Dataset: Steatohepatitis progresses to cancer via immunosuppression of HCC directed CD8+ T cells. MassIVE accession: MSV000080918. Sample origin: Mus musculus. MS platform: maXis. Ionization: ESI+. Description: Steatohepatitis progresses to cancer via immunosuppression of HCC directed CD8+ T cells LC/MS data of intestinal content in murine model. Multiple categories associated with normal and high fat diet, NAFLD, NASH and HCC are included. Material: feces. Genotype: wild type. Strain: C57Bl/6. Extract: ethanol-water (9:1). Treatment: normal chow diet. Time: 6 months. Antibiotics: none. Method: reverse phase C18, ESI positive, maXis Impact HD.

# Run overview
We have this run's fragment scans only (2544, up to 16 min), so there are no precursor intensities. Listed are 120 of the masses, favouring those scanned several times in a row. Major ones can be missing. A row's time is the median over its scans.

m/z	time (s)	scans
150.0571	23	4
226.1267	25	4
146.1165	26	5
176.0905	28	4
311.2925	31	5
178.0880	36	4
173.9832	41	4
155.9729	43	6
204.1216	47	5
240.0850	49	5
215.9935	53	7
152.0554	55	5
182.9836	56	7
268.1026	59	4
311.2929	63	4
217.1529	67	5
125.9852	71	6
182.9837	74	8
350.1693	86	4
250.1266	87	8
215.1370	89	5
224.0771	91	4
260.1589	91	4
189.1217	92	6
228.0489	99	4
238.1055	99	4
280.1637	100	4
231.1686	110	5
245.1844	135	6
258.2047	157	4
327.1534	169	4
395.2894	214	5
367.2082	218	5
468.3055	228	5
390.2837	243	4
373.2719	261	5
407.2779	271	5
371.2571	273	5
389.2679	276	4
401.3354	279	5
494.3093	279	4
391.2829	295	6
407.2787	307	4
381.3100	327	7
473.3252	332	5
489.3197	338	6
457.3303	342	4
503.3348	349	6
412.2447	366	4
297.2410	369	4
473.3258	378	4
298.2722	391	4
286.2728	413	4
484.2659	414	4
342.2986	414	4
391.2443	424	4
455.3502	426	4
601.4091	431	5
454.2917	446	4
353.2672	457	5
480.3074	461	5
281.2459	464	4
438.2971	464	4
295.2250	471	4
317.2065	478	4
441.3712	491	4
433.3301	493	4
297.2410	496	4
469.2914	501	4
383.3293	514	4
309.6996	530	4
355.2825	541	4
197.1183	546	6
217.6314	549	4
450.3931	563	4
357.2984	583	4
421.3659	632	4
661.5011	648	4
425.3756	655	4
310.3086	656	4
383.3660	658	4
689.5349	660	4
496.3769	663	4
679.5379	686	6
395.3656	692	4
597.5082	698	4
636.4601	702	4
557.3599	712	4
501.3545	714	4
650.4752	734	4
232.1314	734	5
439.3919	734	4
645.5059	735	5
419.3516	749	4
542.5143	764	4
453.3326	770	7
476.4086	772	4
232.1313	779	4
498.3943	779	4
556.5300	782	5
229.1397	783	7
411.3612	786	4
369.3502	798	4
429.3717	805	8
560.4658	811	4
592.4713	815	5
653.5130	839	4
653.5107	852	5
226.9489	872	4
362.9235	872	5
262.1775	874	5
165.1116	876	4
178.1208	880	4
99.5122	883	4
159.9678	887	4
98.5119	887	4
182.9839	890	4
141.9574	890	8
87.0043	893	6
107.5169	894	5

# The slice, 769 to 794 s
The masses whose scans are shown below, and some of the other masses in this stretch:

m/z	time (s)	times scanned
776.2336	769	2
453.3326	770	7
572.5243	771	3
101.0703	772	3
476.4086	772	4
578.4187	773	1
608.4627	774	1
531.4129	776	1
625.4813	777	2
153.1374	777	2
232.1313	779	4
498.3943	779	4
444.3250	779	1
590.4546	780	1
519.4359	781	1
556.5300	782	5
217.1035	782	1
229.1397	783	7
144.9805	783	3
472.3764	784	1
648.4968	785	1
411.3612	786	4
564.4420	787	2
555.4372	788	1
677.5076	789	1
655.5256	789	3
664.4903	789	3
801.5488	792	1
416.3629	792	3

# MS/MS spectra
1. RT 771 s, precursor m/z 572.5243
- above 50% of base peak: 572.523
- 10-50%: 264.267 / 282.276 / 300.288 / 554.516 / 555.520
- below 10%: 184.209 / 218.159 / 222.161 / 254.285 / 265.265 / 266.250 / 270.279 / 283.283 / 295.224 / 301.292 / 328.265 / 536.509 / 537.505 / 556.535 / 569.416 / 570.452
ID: Ion formula C34H70NO5+; adduct and structure open. A better scan would help confirm this. (p = 0.95).
Fragment ions: 264.267 C18H34N+; 270.279 C17H36NO+; 282.276 C18H36NO+; 295.224 C18H31O3+; 300.288 C18H38NO2+; 572.523 C34H70NO5+ precursor

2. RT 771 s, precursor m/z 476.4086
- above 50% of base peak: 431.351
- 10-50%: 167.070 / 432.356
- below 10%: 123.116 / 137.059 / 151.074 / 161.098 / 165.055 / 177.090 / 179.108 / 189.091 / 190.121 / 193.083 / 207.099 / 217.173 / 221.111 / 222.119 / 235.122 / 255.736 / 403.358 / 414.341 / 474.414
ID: Best ion formula, uncertain: C30H54NO3+. A better scan would help confirm this. (p = 0.68).
Fragment ions: 151.074 C9H11O2+; 167.070 C9H11O3+; 177.090 C11H13O2+; 189.091 C12H13O2+; 431.351 C28H47O3+ loss of C2H7N

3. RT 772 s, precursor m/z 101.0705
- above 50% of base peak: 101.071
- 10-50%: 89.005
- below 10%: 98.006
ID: Best ion formula, uncertain: C4H9N2O+. A better scan would help confirm this.

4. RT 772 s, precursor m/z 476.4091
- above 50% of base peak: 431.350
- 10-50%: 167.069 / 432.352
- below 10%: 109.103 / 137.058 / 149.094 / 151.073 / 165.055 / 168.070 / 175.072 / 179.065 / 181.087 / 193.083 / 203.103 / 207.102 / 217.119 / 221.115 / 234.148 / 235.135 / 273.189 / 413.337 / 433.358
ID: Best ion formula, uncertain: C30H54NO3+. A better scan would help confirm this. (p = 0.69).
Fragment ions: 167.069 C9H11O3+; 431.350 C28H47O3+ loss of C2H7N

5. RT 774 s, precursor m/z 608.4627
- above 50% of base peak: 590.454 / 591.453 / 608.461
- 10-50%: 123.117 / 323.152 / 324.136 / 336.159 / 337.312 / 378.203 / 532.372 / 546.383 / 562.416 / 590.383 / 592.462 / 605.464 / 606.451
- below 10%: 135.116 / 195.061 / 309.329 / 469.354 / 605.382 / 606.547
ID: Precursor loses C2H6O to 562.416. Low-mass fragments fit 135.116 C10H15+, 123.117 C9H15+.

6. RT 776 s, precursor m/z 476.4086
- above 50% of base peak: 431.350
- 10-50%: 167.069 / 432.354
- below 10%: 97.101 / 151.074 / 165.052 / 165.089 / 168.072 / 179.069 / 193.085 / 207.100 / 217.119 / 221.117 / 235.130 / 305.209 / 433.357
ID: Best ion formula, uncertain: C30H54NO3+. A better scan would help confirm this. (p = 0.77).
Fragment ions: 151.074 C9H11O2+; 167.069 C9H11O3+; 193.085 C11H13O3+; 431.350 C28H47O3+ loss of C2H7N

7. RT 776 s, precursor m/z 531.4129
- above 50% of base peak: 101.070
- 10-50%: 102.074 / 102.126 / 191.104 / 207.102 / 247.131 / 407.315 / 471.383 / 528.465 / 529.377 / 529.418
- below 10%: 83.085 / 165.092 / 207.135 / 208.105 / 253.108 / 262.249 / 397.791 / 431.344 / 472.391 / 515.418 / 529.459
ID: Low-mass fragments fit 101.070 C4H9N2O+, 83.085 C6H11+.

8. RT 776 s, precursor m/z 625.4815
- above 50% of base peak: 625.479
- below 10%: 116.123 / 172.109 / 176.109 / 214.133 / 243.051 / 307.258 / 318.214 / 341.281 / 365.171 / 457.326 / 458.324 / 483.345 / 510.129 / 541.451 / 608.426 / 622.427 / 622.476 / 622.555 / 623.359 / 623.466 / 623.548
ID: Best ion formula, uncertain: C38H66NaO5+. This ion alone may not settle the call.

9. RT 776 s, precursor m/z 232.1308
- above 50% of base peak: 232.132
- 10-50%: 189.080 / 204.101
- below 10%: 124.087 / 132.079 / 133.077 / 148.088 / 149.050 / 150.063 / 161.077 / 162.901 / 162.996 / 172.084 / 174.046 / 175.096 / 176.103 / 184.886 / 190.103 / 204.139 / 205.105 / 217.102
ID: Best ion formula, uncertain: C14H18NO2+. A better scan would help confirm this.

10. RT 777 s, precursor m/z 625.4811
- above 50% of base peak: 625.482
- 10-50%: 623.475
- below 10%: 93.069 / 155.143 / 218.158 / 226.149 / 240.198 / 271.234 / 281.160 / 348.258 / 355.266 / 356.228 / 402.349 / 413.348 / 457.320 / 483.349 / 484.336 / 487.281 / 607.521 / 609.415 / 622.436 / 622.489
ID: Low-mass fragments fit 155.143 C10H19O+, 93.069 C7H9+.

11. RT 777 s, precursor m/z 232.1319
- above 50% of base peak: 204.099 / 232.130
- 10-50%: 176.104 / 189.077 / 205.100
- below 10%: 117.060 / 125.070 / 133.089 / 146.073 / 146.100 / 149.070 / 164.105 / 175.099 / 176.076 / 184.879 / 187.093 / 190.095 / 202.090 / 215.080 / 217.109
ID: Ion C14H18NO2+, likely [M+H]+ of C14H17NO2; structure open. A better scan would help confirm this. (p = 0.76).
Fragment ions: 164.105 C10H14NO+ loss of C4H4O; 175.099 C11H13NO+•; 189.077 C11H11NO2+•; 204.099 C12H14NO2+ loss of C2H4; 232.130 C14H18NO2+ precursor

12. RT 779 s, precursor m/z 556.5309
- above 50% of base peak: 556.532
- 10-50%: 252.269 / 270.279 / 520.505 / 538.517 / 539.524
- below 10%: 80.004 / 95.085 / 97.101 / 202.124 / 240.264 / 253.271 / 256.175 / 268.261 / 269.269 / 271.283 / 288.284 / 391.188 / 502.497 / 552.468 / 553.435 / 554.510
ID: Candidate ion formulas, none certain: C34H70NO4+, score 0.76. Top candidate: [M+H]+ of C34H69NO4. Assuming C34H70NO4+: peaks explained: 538.517 C34H68NO3+, 520.505 C34H66NO2+, 502.497 C34H64NO+, 270.279 C17H36NO+, 268.261 C17H34NO+, 97.101 C7H13+, 95.085 C7H11+. Precursor loses H2O to 538.517, 3 H2O to 502.497.

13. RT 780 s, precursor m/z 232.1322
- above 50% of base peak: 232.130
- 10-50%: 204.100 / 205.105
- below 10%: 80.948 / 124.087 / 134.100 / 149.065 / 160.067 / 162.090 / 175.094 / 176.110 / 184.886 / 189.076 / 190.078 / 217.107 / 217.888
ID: Ion C14H18NO2+, likely [M+H]+ of C14H17NO2; structure open. (p = 0.82).
Fragment ions: 162.090 C10H12NO+ loss of C4H6O; 189.076 C11H11NO2+•; 204.100 C12H14NO2+ loss of C2H4; 232.130 C14H18NO2+ precursor

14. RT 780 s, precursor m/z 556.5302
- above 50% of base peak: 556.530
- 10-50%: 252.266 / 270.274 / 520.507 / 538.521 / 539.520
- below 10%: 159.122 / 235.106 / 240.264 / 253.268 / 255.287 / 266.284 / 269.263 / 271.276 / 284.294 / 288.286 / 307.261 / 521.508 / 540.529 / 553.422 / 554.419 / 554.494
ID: Ion formula C34H70NO4+; adduct and structure open. A better scan would help confirm this.

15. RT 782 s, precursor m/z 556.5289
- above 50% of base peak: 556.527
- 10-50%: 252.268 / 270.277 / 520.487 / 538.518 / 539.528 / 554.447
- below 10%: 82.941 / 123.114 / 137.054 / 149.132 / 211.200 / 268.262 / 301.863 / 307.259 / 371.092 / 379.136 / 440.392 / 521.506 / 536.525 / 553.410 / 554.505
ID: Best ion formula, uncertain: C34H70NO4+. (p = 0.83). Class: Sphingolipids.
Fragment ions: 149.132 C11H17+; 252.268 C17H34N+; 268.262 C17H34NO+; 270.277 C17H36NO+; 538.518 C34H68NO3+ loss of H2O; 556.527 C34H70NO4+ precursor

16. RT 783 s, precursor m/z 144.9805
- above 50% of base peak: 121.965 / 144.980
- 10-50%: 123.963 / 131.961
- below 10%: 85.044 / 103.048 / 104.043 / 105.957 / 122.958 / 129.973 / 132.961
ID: Likely inorganic or metal-containing ion. (p = 0.80)

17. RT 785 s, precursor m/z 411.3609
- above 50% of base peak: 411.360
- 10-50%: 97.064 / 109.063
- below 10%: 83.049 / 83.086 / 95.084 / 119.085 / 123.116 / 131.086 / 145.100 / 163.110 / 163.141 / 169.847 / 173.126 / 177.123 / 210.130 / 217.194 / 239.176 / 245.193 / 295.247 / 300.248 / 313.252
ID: Low-mass fragments fit 145.100 C11H13+, 131.086 C10H11+, 123.116 C9H15+, 119.085 C9H11+, 83.086 C6H11+.

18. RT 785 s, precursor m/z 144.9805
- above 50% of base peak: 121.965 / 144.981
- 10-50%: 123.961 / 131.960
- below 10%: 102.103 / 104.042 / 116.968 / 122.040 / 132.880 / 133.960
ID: Likely inorganic or metal-containing ion. (p = 0.80)

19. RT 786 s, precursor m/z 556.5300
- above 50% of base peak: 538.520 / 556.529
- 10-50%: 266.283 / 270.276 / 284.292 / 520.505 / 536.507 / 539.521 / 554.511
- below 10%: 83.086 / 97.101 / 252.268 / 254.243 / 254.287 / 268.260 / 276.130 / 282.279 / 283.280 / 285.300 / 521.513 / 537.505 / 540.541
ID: Ion formula C34H70NO4+; adduct and structure open.

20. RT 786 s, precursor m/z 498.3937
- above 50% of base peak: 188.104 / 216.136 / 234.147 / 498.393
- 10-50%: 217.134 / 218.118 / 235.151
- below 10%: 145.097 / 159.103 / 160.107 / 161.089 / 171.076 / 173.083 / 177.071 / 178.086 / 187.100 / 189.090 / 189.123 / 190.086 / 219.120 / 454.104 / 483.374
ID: Best ion formula, uncertain: C32H52NO3+. (p = 0.59).
Fragment ions: 189.090 C12H13O2+; 190.086 C11H12NO2+; 216.136 C14H18NO+; 234.147 C14H20NO2+; 498.393 C32H52NO3+ precursor

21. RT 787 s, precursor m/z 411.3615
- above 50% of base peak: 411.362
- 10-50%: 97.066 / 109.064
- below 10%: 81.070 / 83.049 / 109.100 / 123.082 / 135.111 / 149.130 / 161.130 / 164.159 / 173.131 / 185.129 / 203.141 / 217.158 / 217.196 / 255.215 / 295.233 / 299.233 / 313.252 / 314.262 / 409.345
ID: Best ion formula, uncertain: C29H47O+.

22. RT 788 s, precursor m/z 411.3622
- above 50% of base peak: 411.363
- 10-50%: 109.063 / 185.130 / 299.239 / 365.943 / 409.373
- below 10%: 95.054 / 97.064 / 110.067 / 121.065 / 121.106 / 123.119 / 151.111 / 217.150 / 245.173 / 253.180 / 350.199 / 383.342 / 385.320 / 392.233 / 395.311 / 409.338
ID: Best ion formula, uncertain: C29H47O+. A better scan would help confirm this.

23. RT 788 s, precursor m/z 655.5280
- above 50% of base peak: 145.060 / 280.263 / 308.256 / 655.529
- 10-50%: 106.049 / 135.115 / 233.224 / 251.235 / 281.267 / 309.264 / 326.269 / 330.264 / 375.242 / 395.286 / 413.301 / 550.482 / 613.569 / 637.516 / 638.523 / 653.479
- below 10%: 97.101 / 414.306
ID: Precursor loses H2O to 637.516. Low-mass fragments fit 106.049 C3H8NO3+, 97.101 C7H13+.

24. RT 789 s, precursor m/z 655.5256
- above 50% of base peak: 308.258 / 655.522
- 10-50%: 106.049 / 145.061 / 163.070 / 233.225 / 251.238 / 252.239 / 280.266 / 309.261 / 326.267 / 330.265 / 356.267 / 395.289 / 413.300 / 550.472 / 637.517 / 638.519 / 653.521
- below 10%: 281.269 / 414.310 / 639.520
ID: Tentatively CC(C)CCCCCCCCCCCC(=O)OC(CCCCCCCCCCCC(C)C)CC(=O)NCC(=O)NC(CO)C(=O)O or a related isomer (C37H70N2O7, [M+H]+). (p = 0.52). Class: Carboxylic acids and derivatives.
Fragment ions: 106.049 C3H8NO3+; 163.070 C5H11N2O4+; 233.225 C17H29+; 308.258 C19H34NO2+; 326.267 C19H36NO3+; 330.265 C21H34N2O+•; 395.289 C22H39N2O4+; 413.300 C22H41N2O5+; 638.519 C37H70N2O6+•; 655.522 C37H71N2O7+ precursor
Ranked candidates for C37H70N2O7 [M+H]+: 26% CC(C)CCCCCCCCCCCC(=O)OC(CCCCCCCCCCCC(C)C)CC(=O)NCC(=O)NC(CO)C(=O)O; 5% NAGlySer 15:0/17:0, CCCCCCCCCCCCCCC(=O)OC(CCCCCCCC)CCCCCCCC(=O)NCC(=O)NC(CO)C(=O)O; 69% not listed

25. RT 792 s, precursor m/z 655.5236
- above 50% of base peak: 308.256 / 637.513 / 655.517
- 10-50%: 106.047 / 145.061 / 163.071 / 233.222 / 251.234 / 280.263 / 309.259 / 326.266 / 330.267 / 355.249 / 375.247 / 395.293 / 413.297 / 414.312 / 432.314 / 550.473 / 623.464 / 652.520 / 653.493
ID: Ion C37H71N2O7+, likely [M+H]+ of C37H70N2O7; structure open. (p = 0.99). Class: Carboxylic acids and derivatives.
Fragment ions: 145.061 C5H9N2O3+; 163.071 C5H11N2O4+; 233.222 C12H29N2O2+; 251.234 C17H31O+; 280.263 C18H34NO+; 308.256 C19H34NO2+; 326.266 C19H36NO3+; 355.249 C23H33NO2+•; 375.247 C18H35N2O6+; 413.297 C22H41N2O5+; 637.513 C37H69N2O6+ loss of H2O; 655.517 C37H71N2O7+ precursor
Ranked candidates for C37H70N2O7 [M+H]+: 44% CC(C)CCCCCCCCCCCC(=O)OC(CCCCCCCCCCCC(C)C)CC(=O)NCC(=O)NC(CO)C(=O)O; 6% NAGlySer 15:0/17:0, CCCCCCCCCCCCCCC(=O)OC(CCCCCCCC)CCCCCCCC(=O)NCC(=O)NC(CO)C(=O)O; 50% not listed

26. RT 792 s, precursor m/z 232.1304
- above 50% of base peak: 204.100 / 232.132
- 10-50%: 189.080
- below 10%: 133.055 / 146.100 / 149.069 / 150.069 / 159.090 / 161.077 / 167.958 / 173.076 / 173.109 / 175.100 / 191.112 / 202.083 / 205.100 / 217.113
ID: Ion C14H18NO2+, likely [M+H]+ of C14H17NO2; structure open. A better scan would help confirm this. (p = 0.73).
Fragment ions: 204.100 C12H14NO2+ loss of C2H4; 232.132 C14H18NO2+ precursor

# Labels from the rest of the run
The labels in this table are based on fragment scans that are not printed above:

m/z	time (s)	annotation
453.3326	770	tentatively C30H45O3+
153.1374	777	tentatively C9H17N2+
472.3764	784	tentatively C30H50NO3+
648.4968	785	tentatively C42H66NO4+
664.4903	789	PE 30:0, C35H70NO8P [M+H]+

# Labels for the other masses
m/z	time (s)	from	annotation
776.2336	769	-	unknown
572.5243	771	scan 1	probably C34H70NO5+
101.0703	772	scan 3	tentatively C4H9N2O+
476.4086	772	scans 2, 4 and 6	tentatively C30H54NO3+
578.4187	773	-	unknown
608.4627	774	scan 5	unknown
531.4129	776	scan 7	unknown
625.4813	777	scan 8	tentatively C38H66NaO5+
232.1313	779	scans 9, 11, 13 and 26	probably C14H17NO2 [M+H]+
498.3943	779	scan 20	tentatively C32H52NO3+
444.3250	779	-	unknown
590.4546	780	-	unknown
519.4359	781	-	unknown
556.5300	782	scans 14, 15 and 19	probably C34H70NO4+
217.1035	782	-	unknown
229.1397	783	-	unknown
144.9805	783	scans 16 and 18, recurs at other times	probably an inorganic or metal-containing ion (perhaps background, or a peak's tail)
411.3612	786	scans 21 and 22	tentatively C29H47O+
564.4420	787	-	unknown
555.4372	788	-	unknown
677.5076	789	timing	probably [M+Na]+ of the molecule that gives 655.5256 (C37H70N2O7)
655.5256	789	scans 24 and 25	tentatively CC(C)CCCCCCCCCCCC(=O)OC(CCCCCCCCCCCC(C)C)CC(=O)NCC(=O)NC(CO)C(=O)O or an isomer, C37H70N2O7 [M+H]+
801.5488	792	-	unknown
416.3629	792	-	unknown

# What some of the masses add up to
- At 789 s, 2 masses probably come from one molecule, tentatively CC(C)CCCCCCCCCCCC(=O)OC(CCCCCCCCCCCC(C)C)CC(=O)NCC(=O)NC(CO)C(=O)O or an isomer (C37H70N2O7): 655.5256 [M+H]+ and 677.5076 [M+Na]+.